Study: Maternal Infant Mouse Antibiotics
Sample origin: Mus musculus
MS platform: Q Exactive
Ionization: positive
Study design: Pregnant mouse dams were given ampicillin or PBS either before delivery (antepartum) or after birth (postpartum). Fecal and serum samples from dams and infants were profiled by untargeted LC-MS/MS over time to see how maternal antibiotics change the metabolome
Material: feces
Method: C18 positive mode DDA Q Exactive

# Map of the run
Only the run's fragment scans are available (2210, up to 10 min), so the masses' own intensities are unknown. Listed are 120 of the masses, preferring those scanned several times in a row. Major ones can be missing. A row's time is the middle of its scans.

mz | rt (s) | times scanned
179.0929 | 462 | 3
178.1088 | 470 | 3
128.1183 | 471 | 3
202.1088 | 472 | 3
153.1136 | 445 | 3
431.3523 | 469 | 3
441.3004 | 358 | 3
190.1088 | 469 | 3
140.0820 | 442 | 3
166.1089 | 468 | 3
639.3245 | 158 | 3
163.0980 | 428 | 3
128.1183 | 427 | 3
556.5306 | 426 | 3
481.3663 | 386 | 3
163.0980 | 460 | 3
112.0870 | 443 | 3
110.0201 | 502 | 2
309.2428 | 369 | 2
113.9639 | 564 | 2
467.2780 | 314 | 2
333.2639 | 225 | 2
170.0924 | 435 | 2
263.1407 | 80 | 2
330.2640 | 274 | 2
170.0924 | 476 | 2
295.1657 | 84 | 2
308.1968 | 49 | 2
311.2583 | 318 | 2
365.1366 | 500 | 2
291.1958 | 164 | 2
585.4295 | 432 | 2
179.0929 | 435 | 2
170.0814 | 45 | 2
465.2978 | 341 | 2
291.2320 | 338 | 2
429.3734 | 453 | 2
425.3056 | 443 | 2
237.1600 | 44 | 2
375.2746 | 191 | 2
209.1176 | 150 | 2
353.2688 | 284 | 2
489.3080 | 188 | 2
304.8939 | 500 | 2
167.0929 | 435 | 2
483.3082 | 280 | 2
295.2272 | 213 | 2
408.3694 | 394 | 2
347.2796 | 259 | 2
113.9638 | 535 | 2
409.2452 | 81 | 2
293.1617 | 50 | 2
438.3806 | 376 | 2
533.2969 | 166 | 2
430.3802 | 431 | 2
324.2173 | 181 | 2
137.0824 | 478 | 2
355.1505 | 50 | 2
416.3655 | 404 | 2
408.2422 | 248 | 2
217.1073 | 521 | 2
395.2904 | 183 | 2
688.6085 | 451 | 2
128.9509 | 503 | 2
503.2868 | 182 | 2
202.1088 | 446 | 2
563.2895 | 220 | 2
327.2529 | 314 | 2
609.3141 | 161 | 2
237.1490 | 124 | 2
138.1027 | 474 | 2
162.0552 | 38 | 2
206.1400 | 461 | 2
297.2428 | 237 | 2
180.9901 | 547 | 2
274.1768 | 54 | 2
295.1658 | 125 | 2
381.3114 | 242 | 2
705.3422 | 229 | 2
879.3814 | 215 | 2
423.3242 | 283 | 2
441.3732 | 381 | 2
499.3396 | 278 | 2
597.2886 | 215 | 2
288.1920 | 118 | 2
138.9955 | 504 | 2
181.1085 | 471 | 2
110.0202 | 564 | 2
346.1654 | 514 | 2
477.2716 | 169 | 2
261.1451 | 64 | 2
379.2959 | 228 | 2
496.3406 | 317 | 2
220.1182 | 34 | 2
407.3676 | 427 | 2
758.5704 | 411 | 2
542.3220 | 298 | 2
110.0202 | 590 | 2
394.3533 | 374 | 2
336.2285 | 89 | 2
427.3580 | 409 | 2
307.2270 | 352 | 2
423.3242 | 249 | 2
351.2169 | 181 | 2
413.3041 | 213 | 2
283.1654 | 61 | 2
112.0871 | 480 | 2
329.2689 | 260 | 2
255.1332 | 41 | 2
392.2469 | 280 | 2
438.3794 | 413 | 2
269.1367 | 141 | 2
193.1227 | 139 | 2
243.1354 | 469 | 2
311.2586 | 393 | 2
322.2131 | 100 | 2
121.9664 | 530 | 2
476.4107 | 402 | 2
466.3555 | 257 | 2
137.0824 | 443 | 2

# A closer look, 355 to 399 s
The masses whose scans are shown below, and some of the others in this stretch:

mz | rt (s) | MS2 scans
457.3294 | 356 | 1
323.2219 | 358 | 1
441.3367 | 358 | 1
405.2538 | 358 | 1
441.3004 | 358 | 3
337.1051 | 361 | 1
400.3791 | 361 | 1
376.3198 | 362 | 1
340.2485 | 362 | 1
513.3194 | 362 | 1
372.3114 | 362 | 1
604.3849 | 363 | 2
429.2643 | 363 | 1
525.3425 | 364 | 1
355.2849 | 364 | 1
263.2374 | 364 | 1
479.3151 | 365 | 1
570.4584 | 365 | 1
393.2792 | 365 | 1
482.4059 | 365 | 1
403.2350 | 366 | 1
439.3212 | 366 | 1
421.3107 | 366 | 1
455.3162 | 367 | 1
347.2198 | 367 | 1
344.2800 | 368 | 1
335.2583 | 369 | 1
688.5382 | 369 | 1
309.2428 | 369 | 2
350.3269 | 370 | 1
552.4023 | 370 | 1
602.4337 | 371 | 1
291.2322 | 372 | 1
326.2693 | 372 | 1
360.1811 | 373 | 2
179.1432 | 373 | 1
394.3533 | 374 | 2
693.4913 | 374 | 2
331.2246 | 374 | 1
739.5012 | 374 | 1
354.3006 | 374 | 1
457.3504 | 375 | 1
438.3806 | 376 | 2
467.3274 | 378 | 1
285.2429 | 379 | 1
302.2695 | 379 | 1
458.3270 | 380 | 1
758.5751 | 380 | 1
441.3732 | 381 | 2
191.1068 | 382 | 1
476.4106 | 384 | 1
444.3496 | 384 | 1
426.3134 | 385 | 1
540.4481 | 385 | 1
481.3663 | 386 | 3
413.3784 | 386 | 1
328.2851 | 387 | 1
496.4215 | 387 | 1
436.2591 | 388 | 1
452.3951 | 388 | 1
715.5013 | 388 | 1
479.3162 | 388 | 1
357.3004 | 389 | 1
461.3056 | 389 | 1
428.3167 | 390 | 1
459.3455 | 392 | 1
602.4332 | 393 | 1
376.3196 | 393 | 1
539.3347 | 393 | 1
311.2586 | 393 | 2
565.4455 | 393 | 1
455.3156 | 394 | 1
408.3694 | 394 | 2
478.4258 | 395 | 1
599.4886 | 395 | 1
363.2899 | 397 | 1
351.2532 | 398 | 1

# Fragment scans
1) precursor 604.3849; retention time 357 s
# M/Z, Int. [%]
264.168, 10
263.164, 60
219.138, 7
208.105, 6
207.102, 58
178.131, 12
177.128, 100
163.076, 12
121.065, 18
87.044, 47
[M+NH4]+ of C34H50O8, probably Cc1cc(CCC(=O)OCCOCCOCCOC(=O)CCc2cc(C)c(O)c(C(C)(C)C)c2)cc(C(C)(C)C)c1O.
Candidates for C34H50O8 [M+NH4]+, with the chance of each: Cc1cc(CCC(=O)OCCOCCOCCOC(=O)CCc2cc(C)c(O)c(C(C)(C)C)c2)cc(C(C)(C)C)c1O, p=85%; none of these, p=15%
Peak formulas, by exact mass: 87.044 C4H7O2+; 121.065 C8H9O+; 163.076 C10H11O2+; 177.128 C12H17O+ (piece *Cc1cc(C)c(O)c(C(C)(C)C)c1); 207.102 C12H15O3+; 219.138 C14H19O2+ (piece *C(=O)CCc1cc(C)c(O)c(C(C)(C)C)c1); 263.164 C16H23O3+ (piece *CCOC(=O)CCc1cc(C)c(O)c(C(C)(C)C)c1)

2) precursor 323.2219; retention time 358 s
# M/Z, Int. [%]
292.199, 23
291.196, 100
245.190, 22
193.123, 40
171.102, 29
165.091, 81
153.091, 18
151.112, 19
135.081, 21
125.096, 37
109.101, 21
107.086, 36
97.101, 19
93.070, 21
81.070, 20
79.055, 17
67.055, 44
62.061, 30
Tentatively the lipid FA 18:4;O2 methyl ester (C19H30O4, [M+H]+).
Peak formulas, by exact mass: 67.055 C5H7+; 79.055 C6H7+; 81.070 C6H9+; 93.070 C7H9+; 97.101 C7H13+; 107.086 C8H11+; 109.101 C8H13+; 125.096 C8H13O+ (loss of C11H18O3); 135.081 C9H11O+ (loss of C10H20O3); 151.112 C10H15O+ (loss of C9H16O3); 153.091 C9H13O2+ (loss of C10H18O2); 165.091 C10H13O2+ (loss of C9H18O2); 171.102 C9H15O3+ (loss of C10H16O); 193.123 C12H17O2+ (loss of C7H14O2); 245.190 C17H25O+ (loss of C2H6O3); 291.196 C18H27O3+ (loss of CH4O)

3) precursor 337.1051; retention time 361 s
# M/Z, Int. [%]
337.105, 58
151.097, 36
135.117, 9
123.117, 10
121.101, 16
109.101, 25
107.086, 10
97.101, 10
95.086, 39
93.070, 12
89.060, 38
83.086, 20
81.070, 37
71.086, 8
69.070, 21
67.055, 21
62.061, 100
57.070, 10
Tentative composition C18H18NaO5+.
Peak formulas, by exact mass: 57.070 C4H9+; 67.055 C5H7+; 69.070 C5H9+; 71.086 C5H11+; 81.070 C6H9+; 83.086 C6H11+; 93.070 C7H9+; 95.086 C7H11+; 97.101 C7H13+; 107.086 C8H11+; 109.101 C8H13+; 135.117 C10H15+; 337.105 C18H18NaO5+ precursor

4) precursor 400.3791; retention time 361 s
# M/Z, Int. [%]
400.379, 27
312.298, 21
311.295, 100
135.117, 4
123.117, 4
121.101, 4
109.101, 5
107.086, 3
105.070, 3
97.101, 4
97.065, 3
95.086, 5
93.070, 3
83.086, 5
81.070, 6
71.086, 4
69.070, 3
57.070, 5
Ion formula C24H50NO3+; adduct and structure open.
Candidates for C24H50NO3 [M]+, with the chance of each: 2-hydroxyethyl-dimethyl-(2-octadecanoyloxyethyl)azanium, CCCCCCCCCCCCCCCCCC(=O)OCC[N+](C)(C)CCO, p=46%; none of these, p=54%
Peak formulas, by exact mass: 57.070 C4H9+; 81.070 C6H9+; 83.086 C6H11+; 95.086 C7H11+; 109.101 C8H13+; 311.295 C20H39O2+ (loss of C4H11NO); 400.379 C24H50NO3+ precursor

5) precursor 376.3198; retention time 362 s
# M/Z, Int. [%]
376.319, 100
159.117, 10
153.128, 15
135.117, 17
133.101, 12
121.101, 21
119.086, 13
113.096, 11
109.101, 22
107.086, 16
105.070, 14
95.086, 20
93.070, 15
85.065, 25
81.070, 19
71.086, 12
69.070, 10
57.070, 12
By mass alone: 159.117 C12H15+, 153.128 C10H17O+, 135.117 C10H15+, 133.101 C10H13+, 119.086 C9H11+, 113.096 C7H13O+, 109.101 C8H13+, 107.086 C8H11+, 105.070 C8H9+, 95.086 C7H11+, 93.070 C7H9+, 85.065 C5H9O+, 81.070 C6H9+, 71.086 C5H11+, 69.070 C5H9+, 57.070 C4H9+. No formula scored well. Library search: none.

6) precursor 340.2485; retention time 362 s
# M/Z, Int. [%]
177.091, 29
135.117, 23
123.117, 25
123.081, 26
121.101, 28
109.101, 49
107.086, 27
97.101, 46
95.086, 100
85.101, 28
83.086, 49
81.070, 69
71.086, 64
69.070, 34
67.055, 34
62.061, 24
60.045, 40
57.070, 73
Comes out with scan 2, and the two masses fit one molecule, C19H30O4, as [M+H]+ there and [M+NH4]+ here. That would make the ion C19H34NO4+.
Peak formulas, by exact mass: 57.070 C4H9+; 67.055 C5H7+; 69.070 C5H9+; 71.086 C5H11+; 81.070 C6H9+; 83.086 C6H11+; 85.101 C6H13+; 95.086 C7H11+; 97.101 C7H13+; 107.086 C8H11+; 109.101 C8H13+; 123.081 C8H11O+; 123.117 C9H15+; 135.117 C10H15+; 177.091 C11H13O2+

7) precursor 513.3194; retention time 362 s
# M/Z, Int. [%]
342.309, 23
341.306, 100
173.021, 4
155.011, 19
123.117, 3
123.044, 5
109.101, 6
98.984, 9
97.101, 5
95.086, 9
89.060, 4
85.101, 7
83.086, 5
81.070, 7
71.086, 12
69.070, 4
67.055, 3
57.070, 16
Likely the lipid LPG 18:0 (C24H49O9P, [M+H]+).
Peak formulas, by exact mass: 57.070 C4H9+; 69.070 C5H9+; 71.086 C5H11+; 81.070 C6H9+; 83.086 C6H11+; 85.101 C6H13+; 95.086 C7H11+; 97.101 C7H13+; 98.984 H4O4P+; 109.101 C8H13+; 123.044 C7H7O2+; 155.011 C3H8O5P+; 341.306 C21H41O3+ (loss of C3H9O6P)

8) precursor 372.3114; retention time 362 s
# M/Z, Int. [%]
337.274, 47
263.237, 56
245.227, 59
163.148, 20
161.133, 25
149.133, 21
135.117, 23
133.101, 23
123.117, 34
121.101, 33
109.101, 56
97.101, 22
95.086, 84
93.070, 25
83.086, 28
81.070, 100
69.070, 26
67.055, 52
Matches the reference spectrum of MG 18:2: C21H38O4, ion [M+NH4]+.
Peak formulas, by exact mass: 81.070 C6H9+; 83.086 C6H11+; 93.070 C7H9+; 95.086 C7H11+; 97.101 C7H13+; 109.101 C8H13+; 123.117 C9H15+; 133.101 C10H13+; 135.117 C10H15+; 149.133 C11H17+; 161.133 C12H17+; 163.148 C12H19+; 245.227 C18H29+; 263.237 C18H31O+; 337.274 C21H37O3+ (loss of H2O + NH3)

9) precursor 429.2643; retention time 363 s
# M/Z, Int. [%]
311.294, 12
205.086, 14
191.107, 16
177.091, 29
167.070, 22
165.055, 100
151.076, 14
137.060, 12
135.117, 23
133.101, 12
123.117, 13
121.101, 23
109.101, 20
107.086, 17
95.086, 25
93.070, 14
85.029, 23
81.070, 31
Level 4: C26H37O5+.
Peak formulas, by exact mass: 81.070 C6H9+; 85.029 C4H5O2+; 93.070 C7H9+; 95.086 C7H11+; 107.086 C8H11+; 109.101 C8H13+; 123.117 C9H15+; 133.101 C10H13+; 135.117 C10H15+; 137.060 C8H9O2+; 151.076 C9H11O2+; 165.055 C9H9O3+; 167.070 C9H11O3+; 177.091 C11H13O2+; 191.107 C12H15O2+; 205.086 C12H13O3+

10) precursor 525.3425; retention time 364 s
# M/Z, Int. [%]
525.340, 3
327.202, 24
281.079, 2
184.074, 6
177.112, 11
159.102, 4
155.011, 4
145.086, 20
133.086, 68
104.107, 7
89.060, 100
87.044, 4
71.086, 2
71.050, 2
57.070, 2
Tentative formulas, best first: C29H49O8+ 0.78. Assuming C29H49O8+: fragment formulas: 327.202 C14H31O8+, 159.102 C8H15O3+, 145.086 C7H13O3+, 87.044 C4H7O2+. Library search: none.

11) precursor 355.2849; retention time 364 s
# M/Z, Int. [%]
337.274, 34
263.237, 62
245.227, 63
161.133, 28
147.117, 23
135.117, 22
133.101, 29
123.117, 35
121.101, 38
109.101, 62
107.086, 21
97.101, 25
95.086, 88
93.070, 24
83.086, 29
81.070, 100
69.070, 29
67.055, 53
Appears at about the same time as scan 8, and together they fit one molecule, C21H38O4, as [M+NH4]+ there and [M+H]+ here. So this ion is probably C21H39O4+.
Peak formulas, by exact mass: 67.055 C5H7+; 69.070 C5H9+; 81.070 C6H9+; 83.086 C6H11+; 93.070 C7H9+; 95.086 C7H11+; 97.101 C7H13+; 107.086 C8H11+; 109.101 C8H13+; 123.117 C9H15+; 133.101 C10H13+; 135.117 C10H15+; 147.117 C11H15+; 161.133 C12H17+; 245.227 C18H29+; 263.237 C18H31O+ (loss of C3H8O3); 337.274 C21H37O3+ (loss of H2O)

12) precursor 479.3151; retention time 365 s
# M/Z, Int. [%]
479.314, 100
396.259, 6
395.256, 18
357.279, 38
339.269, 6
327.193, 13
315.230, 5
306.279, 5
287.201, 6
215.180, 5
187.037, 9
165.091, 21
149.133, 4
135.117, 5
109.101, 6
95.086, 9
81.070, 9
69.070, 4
Tentative composition C29H44NaO4+.
Peak formulas, by exact mass: 69.070 C5H9+; 81.070 C6H9+; 95.086 C7H11+; 109.101 C8H13+; 135.117 C10H15+; 149.133 C11H17+; 165.091 C10H13O2+; 187.037 C9H8NaO3+; 215.180 C16H23+; 287.201 C19H27O2+ (loss of C10H17NaO2); 315.230 C19H32NaO2+ (loss of C10H12O2); 327.193 C19H28NaO3+ (loss of C10H16O); 339.269 C24H35O+ (loss of C5H9NaO3); 357.279 C24H37O2+ (loss of C5H7NaO2); 395.256 C24H36NaO3+ (loss of C5H8O); 479.314 C29H44NaO4+ precursor

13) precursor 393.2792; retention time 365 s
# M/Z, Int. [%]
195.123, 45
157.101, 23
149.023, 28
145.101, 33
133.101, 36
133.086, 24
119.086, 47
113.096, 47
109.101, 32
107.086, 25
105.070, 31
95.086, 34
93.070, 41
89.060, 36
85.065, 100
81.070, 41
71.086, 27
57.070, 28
Tentative composition C27H37O2+. This scan alone may not settle the call.
Candidates for C27H36O2 [M+H]+, with the chance of each: 3-hydroxy-10'-apo-alpha-carotenal, CC(C=CC=O)=CC=CC=C(C)C=CC=C(C)C=CC1C(C)=CC(O)CC1(C)C, p=30%; none of these, p=70%
Peak formulas, by exact mass: 57.070 C4H9+; 71.086 C5H11+; 81.070 C6H9+; 85.065 C5H9O+; 93.070 C7H9+; 95.086 C7H11+; 105.070 C8H9+; 107.086 C8H11+; 109.101 C8H13+; 113.096 C7H13O+; 119.086 C9H11+; 133.101 C10H13+; 145.101 C11H13+; 157.101 C12H13+

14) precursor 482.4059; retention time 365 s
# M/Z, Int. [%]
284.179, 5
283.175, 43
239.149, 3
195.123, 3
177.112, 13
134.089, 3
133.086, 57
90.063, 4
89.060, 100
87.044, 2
Likely formula C25H52O7 ([M+NH4]+, ion C25H56NO7+).
Candidates for C25H52O7 [M+NH4]+, with the chance of each: CCCCCCCCCCCCCOCCOCCOCCOCCOCCOCCO, p=27%; CCCCCCCCCCCC(C)OCCOCCOCCOCCOCCOCCO (in silico), p=8%; none of these, p=65%
Peak formulas, by exact mass: 283.175 C12H27O7+ (loss of C13H29N)

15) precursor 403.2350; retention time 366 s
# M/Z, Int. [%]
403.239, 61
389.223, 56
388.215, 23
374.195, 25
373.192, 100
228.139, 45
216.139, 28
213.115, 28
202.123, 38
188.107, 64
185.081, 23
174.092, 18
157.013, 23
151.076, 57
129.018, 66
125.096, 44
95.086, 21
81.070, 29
By mass alone: 157.013 C6H5O5+, 151.076 C9H11O2+, 129.018 C5H5O4+, 125.096 C8H13O+, 95.086 C7H11+, 81.070 C6H9+. No formula scored well. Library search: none.

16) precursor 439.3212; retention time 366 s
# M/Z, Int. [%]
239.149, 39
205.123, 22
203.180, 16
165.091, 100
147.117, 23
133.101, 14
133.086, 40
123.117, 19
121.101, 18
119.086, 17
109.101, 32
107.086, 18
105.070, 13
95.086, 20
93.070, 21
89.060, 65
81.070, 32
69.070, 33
Tentative composition C29H43O3+. Class: Prenol lipids.
Peak formulas, by exact mass: 69.070 C5H9+; 81.070 C6H9+; 93.070 C7H9+; 95.086 C7H11+; 105.070 C8H9+; 107.086 C8H11+; 109.101 C8H13+; 119.086 C9H11+; 123.117 C9H15+; 133.101 C10H13+; 147.117 C11H15+; 165.091 C10H13O2+; 203.180 C15H23+; 205.123 C13H17O2+

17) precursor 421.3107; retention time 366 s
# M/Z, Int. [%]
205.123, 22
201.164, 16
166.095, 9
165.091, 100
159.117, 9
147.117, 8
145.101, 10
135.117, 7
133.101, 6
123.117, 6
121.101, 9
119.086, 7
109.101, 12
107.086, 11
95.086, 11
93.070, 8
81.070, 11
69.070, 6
Tentative composition C29H41O2+.
Candidates, with the chance of each: CC(C)=CCCC(C)=CC=CC(C)=CC=CC1(C)CCc2c(C)c(O)c(C)c(C)c2O1 as [M+H]+, p=19%; COc1cc(C)c(OC)c(CC=C(C)CC(O)C=C(C)CCC=C(C)C(O)CC=C(C)C)c1 as [M+H-2H2O]+ (in silico), p=5%; CC(=CCCC(C)=CCCC1(C)CCc2c(C)c(O)c(C)c(C)c2O1)CCC=C(CO)CO as [M+H-2H2O]+, p=3%; none of these, p=73%
Peak formulas, by exact mass: 69.070 C5H9+; 81.070 C6H9+; 93.070 C7H9+; 95.086 C7H11+; 107.086 C8H11+; 109.101 C8H13+; 119.086 C9H11+; 123.117 C9H15+; 133.101 C10H13+; 135.117 C10H15+; 145.101 C11H13+; 147.117 C11H15+; 159.117 C12H15+; 165.091 C10H13O2+; 201.164 C15H21+; 205.123 C13H17O2+

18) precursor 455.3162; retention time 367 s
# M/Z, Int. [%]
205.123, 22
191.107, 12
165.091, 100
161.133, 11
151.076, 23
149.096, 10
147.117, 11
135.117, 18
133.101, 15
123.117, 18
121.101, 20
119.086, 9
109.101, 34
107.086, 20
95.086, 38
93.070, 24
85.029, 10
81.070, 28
Ion formula C29H43O4+; adduct and structure open. Class: Prenol lipids.
Peak formulas, by exact mass: 81.070 C6H9+; 85.029 C4H5O2+; 93.070 C7H9+; 95.086 C7H11+; 107.086 C8H11+; 109.101 C8H13+; 119.086 C9H11+; 123.117 C9H15+; 133.101 C10H13+; 135.117 C10H15+; 147.117 C11H15+; 149.096 C10H13O+; 151.076 C9H11O2+; 161.133 C12H17+; 165.091 C10H13O2+; 191.107 C12H15O2+; 205.123 C13H17O2+

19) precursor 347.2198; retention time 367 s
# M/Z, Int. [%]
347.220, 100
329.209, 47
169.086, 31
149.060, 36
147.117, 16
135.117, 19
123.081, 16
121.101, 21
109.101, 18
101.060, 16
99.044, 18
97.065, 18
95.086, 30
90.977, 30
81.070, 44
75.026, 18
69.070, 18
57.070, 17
Likely formula C19H32O4 ([M+Na]+, ion C19H32NaO4+). This scan alone may not settle the call.
Peak formulas, by exact mass: 57.070 C4H9+; 69.070 C5H9+; 81.070 C6H9+; 95.086 C7H11+; 97.065 C6H9O+; 99.044 C5H7O2+; 101.060 C5H9O2+; 109.101 C8H13+; 123.081 C8H11O+; 135.117 C10H15+; 147.117 C11H15+; 149.060 C9H9O2+; 169.086 C9H13O3+ (loss of C10H19NaO); 329.209 C19H30NaO3+ (loss of H2O); 347.220 C19H32NaO4+ precursor

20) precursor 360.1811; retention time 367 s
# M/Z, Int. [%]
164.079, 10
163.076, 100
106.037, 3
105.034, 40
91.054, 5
Tentatively Di(propylene glycol) dibenzoate, CC(COCC(C)OC(=O)c1ccccc1)OC(=O)c1ccccc1 (C20H22O5, [M+NH4]+). Class: Benzene and substituted derivatives.
Candidates for C20H22O5 [M+NH4]+, with the chance of each: Di(propylene glycol) dibenzoate, CC(COCC(C)OC(=O)c1ccccc1)OC(=O)c1ccccc1, p=63%; 2-(2-benzoyloxypropoxy)propyl benzoate, CC(COC(=O)c1ccccc1)OCC(C)OC(=O)c1ccccc1, p=14%; 2-(1-benzoyloxypropan-2-yloxy)propyl benzoate, CC(COC(=O)c1ccccc1)OC(C)COC(=O)c1ccccc1, p=6%; 3-(3-benzoyloxypropoxy)propyl benzoate, O=C(OCCCOCCCOC(=O)c1ccccc1)c1ccccc1, p=4%; none of these, p=13%
Peak formulas, by exact mass: 91.054 C7H7+; 105.034 C7H5O+; 163.076 C10H11O2+ (loss of C10H15NO3)

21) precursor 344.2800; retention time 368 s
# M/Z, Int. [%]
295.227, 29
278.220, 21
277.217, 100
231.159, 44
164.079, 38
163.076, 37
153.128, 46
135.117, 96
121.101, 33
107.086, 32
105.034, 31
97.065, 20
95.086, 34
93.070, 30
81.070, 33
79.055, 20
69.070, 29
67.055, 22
Likely formula C19H34O4 ([M+NH4]+, ion C19H38NO4+).
Peak formulas, by exact mass: 67.055 C5H7+; 69.070 C5H9+; 79.055 C6H7+; 81.070 C6H9+; 93.070 C7H9+; 95.086 C7H11+; 97.065 C6H9O+; 105.034 C7H5O+; 107.086 C8H11+; 135.117 C10H15+; 153.128 C10H17O+ (loss of C9H21NO3); 163.076 C10H11O2+; 231.159 C12H23O4+ (loss of C7H15N); 277.217 C18H29O2+; 295.227 C18H31O3+

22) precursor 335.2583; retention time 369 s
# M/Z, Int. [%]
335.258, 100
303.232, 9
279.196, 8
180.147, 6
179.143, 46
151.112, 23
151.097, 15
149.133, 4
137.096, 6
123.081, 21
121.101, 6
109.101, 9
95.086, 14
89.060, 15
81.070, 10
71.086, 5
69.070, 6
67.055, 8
Likely formula C21H34O3 ([M+H]+, ion C21H35O3+).
Peak formulas, by exact mass: 67.055 C5H7+; 69.070 C5H9+; 71.086 C5H11+; 81.070 C6H9+; 95.086 C7H11+; 109.101 C8H13+; 123.081 C8H11O+; 137.096 C9H13O+ (loss of C12H22O2); 149.133 C11H17+ (loss of C10H18O3); 151.112 C10H15O+ (loss of C11H20O2); 179.143 C12H19O+ (loss of C9H16O2); 279.196 C17H27O3+ (loss of C4H8); 303.232 C20H31O2+ (loss of CH4O); 335.258 C21H35O3+ precursor

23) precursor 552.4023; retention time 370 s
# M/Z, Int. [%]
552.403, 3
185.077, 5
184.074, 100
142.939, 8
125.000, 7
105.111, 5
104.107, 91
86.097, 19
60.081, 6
Fragments are those of a lysophosphatidylcholine. Mass fits LPC 20:0, C28H58NO7P, as [M+H]+.
Peak formulas, by exact mass: 60.081 C3H10N+; 86.097 C5H12N+; 104.107 C5H14NO+; 125.000 C2H6O4P+; 184.074 C5H15NO4P+; 552.403 C28H59NO7P+ precursor

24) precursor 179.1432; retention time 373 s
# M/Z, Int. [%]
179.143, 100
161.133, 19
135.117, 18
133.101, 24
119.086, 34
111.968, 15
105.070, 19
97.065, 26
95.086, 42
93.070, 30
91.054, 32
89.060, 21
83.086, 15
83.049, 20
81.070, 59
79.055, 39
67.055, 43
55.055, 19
Ion formula C12H19O+; adduct and structure open.
Peak formulas, by exact mass: 55.055 C4H7+ (loss of C8H12O); 67.055 C5H7+ (loss of C7H12O); 79.055 C6H7+ (loss of C6H12O); 81.070 C6H9+ (loss of C6H10O); 83.049 C5H7O+ (loss of C7H12); 83.086 C6H11+ (loss of C6H8O); 91.054 C7H7+ (loss of C5H12O); 93.070 C7H9+ (loss of C5H10O); 95.086 C7H11+ (loss of C5H8O); 97.065 C6H9O+ (loss of C6H10); 105.070 C8H9+ (loss of C4H10O); 119.086 C9H11+ (loss of C3H8O); 133.101 C10H13+ (loss of C2H6O); 135.117 C10H15+ (loss of C2H4O); 161.133 C12H17+ (loss of H2O); 179.143 C12H19O+ precursor

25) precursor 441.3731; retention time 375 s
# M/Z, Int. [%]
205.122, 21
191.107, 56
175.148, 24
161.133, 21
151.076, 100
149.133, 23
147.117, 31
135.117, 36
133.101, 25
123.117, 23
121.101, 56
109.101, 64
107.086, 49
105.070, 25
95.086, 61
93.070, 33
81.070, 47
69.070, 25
Ion formula C30H49O2+; adduct and structure open. Class: Prenol lipids.
Peak formulas, by exact mass: 69.070 C5H9+; 81.070 C6H9+; 93.070 C7H9+; 95.086 C7H11+; 105.070 C8H9+; 107.086 C8H11+; 109.101 C8H13+; 123.117 C9H15+; 133.101 C10H13+; 135.117 C10H15+; 147.117 C11H15+; 149.133 C11H17+; 151.076 C9H11O2+; 161.133 C12H17+; 175.148 C13H19+; 191.107 C12H15O2+; 205.122 C13H17O2+

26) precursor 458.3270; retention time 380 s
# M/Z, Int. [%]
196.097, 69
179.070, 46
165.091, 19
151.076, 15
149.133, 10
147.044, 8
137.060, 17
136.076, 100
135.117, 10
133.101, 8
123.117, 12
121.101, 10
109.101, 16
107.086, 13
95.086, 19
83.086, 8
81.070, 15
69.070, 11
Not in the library, but it fragments like FA 18:2 amide of tyramine offset by +58.0055 = +C2H2O2. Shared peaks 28, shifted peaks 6. Formula C28H43NO4, [M+H]+. Treat the relationship as a lead only.
Peak formulas, by exact mass: 69.070 C5H9+; 81.070 C6H9+; 83.086 C6H11+; 95.086 C7H11+; 107.086 C8H11+; 109.101 C8H13+; 123.117 C9H15+; 133.101 C10H13+; 135.117 C10H15+; 136.076 C8H10NO+; 137.060 C8H9O2+; 149.133 C11H17+; 151.076 C9H11O2+; 165.091 C10H13O2+; 179.070 C10H11O3+; 196.097 C10H14NO3+

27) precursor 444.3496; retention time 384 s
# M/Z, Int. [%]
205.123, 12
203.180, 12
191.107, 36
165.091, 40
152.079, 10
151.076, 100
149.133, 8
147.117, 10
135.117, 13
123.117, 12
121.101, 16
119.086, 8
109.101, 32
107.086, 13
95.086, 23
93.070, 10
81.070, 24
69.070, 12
By mass alone: 165.091 C10H13O2+, 151.076 C9H11O2+, 149.133 C11H17+, 147.117 C11H15+, 135.117 C10H15+, 123.117 C9H15+, 119.086 C9H11+, 109.101 C8H13+, 107.086 C8H11+, 95.086 C7H11+, 93.070 C7H9+, 81.070 C6H9+, 69.070 C5H9+. Tentative formulas, best first: C25H50NO3S+ 0.18. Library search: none. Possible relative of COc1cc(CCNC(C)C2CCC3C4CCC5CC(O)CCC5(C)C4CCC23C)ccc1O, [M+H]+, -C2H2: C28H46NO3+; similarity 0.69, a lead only.

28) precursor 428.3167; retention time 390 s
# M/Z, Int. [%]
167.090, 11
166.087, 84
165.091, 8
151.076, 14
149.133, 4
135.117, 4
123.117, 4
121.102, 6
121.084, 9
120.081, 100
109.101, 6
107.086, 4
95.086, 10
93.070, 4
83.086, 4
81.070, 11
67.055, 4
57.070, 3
Likely formula C27H41NO3 ([M+H]+, ion C27H42NO3+).
Peak formulas, by exact mass: 67.055 C5H7+; 81.070 C6H9+; 93.070 C7H9+; 95.086 C7H11+; 109.101 C8H13+; 120.081 C8H10N+; 123.117 C9H15+; 151.076 C9H11O2+; 165.091 C10H13O2+; 166.087 C9H12NO2+

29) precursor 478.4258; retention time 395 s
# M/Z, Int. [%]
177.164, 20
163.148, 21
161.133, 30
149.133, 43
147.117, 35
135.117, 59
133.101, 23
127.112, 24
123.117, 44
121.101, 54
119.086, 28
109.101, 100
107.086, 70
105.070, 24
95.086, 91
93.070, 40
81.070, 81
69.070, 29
Ion formula C30H56NO3+; adduct and structure open. Class: Prenol lipids.
Peak formulas, by exact mass: 69.070 C5H9+; 81.070 C6H9+; 93.070 C7H9+; 95.086 C7H11+; 105.070 C8H9+; 107.086 C8H11+; 109.101 C8H13+; 119.086 C9H11+; 123.117 C9H15+; 127.112 C8H15O+; 133.101 C10H13+; 135.117 C10H15+; 147.117 C11H15+; 149.133 C11H17+; 161.133 C12H17+; 163.148 C12H19+; 177.164 C13H21+

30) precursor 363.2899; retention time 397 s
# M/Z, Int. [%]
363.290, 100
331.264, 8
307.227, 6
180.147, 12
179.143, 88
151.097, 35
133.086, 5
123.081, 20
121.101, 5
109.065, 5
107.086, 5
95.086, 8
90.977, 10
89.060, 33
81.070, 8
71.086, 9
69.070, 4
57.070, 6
Ion formula C23H39O3+; adduct and structure open.
Peak formulas, by exact mass: 57.070 C4H9+; 69.070 C5H9+; 71.086 C5H11+; 81.070 C6H9+; 95.086 C7H11+; 107.086 C8H11+; 109.065 C7H9O+; 123.081 C8H11O+; 179.143 C12H19O+ (loss of C11H20O2); 307.227 C19H31O3+ (loss of C4H8); 331.264 C22H35O2+ (loss of CH4O); 363.290 C23H39O3+ precursor

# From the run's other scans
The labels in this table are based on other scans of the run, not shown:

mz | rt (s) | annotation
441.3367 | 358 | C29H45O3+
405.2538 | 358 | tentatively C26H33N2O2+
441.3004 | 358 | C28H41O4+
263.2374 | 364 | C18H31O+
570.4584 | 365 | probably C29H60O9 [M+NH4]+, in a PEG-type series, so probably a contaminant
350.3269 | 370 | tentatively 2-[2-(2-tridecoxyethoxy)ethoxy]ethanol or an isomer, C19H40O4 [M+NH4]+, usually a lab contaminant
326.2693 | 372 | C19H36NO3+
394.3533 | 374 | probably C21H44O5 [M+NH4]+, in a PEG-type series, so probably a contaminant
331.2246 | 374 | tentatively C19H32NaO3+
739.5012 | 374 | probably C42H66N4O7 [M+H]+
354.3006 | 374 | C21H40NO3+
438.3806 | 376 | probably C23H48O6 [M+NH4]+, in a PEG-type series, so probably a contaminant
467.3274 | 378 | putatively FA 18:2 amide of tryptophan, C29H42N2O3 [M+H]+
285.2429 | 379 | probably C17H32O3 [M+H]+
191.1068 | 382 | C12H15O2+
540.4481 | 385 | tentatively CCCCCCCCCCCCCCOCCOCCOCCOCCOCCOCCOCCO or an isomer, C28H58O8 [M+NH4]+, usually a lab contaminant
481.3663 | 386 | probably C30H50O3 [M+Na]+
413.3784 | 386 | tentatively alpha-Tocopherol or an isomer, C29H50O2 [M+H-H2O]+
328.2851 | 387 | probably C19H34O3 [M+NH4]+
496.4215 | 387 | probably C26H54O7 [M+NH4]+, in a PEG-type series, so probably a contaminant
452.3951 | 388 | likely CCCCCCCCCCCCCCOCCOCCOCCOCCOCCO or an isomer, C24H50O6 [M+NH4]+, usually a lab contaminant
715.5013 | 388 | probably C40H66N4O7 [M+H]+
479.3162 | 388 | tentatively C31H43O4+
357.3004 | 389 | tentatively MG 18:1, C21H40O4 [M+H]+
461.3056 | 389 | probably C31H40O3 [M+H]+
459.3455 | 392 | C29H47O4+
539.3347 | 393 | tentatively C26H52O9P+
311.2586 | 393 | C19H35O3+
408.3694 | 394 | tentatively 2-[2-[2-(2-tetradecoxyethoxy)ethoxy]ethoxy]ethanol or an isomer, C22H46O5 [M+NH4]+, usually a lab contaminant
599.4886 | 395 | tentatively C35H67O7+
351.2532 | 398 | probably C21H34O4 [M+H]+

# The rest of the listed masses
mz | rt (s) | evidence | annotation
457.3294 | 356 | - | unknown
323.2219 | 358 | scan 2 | tentatively FA 18:4;O2 methyl ester, C19H30O4 [M+H]+
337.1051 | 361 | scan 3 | tentatively C18H18NaO5+
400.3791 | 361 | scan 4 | C24H50NO3+
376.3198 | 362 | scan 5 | unknown
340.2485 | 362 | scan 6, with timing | probably [M+NH4]+ of the molecule that gives 323.2219 (tentatively FA 18:4;O2 methyl ester)
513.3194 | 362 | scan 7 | likely LPG 18:0, C24H49O9P [M+H]+
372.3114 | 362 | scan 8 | putatively MG 18:2, C21H38O4 [M+NH4]+
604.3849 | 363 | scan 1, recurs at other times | likely Cc1cc(CCC(=O)OCCOCCOCCOC(=O)CCc2cc(C)c(O)c(C(C)(C)C)c2)cc(C(C)(C)C)c1O, C34H50O8 [M+NH4]+, usually a lab contaminant (perhaps background, or a peak's tail)
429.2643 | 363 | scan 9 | C26H37O5+
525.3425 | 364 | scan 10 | unknown
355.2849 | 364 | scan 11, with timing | probably [M+H]+ of the molecule that gives 372.3114 (putatively MG 18:2)
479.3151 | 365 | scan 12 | tentatively C29H44NaO4+
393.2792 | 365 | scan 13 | tentatively C27H37O2+
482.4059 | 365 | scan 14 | probably C25H52O7 [M+NH4]+, in a PEG-type series, so probably a contaminant
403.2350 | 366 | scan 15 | unknown
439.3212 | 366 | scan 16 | tentatively C29H43O3+
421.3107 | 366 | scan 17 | tentatively C29H41O2+
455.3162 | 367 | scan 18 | C29H43O4+
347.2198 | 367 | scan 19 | probably C19H32O4 [M+Na]+
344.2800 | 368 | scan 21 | probably C19H34O4 [M+NH4]+
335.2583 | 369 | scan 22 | probably C21H34O3 [M+H]+
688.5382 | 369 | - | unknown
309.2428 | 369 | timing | probably [M+H-H2O]+ of the molecule that gives 344.2800 (C19H34O4)
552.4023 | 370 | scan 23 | LPC 20:0, C28H58NO7P [M+H]+
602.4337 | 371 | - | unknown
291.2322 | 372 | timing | probably [M+H-2H2O]+ of the molecule that gives 344.2800 (C19H34O4)
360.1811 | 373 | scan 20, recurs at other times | tentatively Di(propylene glycol) dibenzoate, C20H22O5 [M+NH4]+, usually a lab contaminant (perhaps background, or a peak's tail)
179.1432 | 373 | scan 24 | C12H19O+
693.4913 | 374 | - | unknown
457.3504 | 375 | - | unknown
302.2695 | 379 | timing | probably [M+NH4]+ of the molecule that gives 285.2429 (C17H32O3)
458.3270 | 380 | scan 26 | probably C28H43NO4 [M+H]+
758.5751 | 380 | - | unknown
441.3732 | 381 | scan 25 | C30H49O2+
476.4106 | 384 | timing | probably [M+NH4]+ of the molecule that gives 481.3663 (C30H50O3)
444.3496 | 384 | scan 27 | unknown
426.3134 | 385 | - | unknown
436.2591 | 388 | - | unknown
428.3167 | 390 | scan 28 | probably C27H41NO3 [M+H]+
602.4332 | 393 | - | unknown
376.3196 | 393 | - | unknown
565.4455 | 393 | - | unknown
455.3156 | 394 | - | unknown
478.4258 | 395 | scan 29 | C30H56NO3+
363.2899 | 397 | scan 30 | C23H39O3+

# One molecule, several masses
- At 358 s, 2 masses probably come from one molecule, tentatively FA 18:4;O2 methyl ester (C19H30O4): 323.2219 [M+H]+ and 340.2485 [M+NH4]+.
- At 362 s, 2 masses probably come from one molecule, putatively MG 18:2 (C21H38O4): 372.3114 [M+NH4]+ and 355.2849 [M+H]+.
- At 368 s, 3 masses probably come from one molecule, C19H34O4: 344.2800 [M+NH4]+, 309.2428 [M+H-H2O]+ and 291.2322 [M+H-2H2O]+.
- At 379 s, 2 masses probably come from one molecule, C17H32O3: 285.2429 [M+H]+ and 302.2695 [M+NH4]+.
- At 386 s, 2 masses probably come from one molecule, C30H50O3: 481.3663 [M+Na]+ and 476.4106 [M+NH4]+.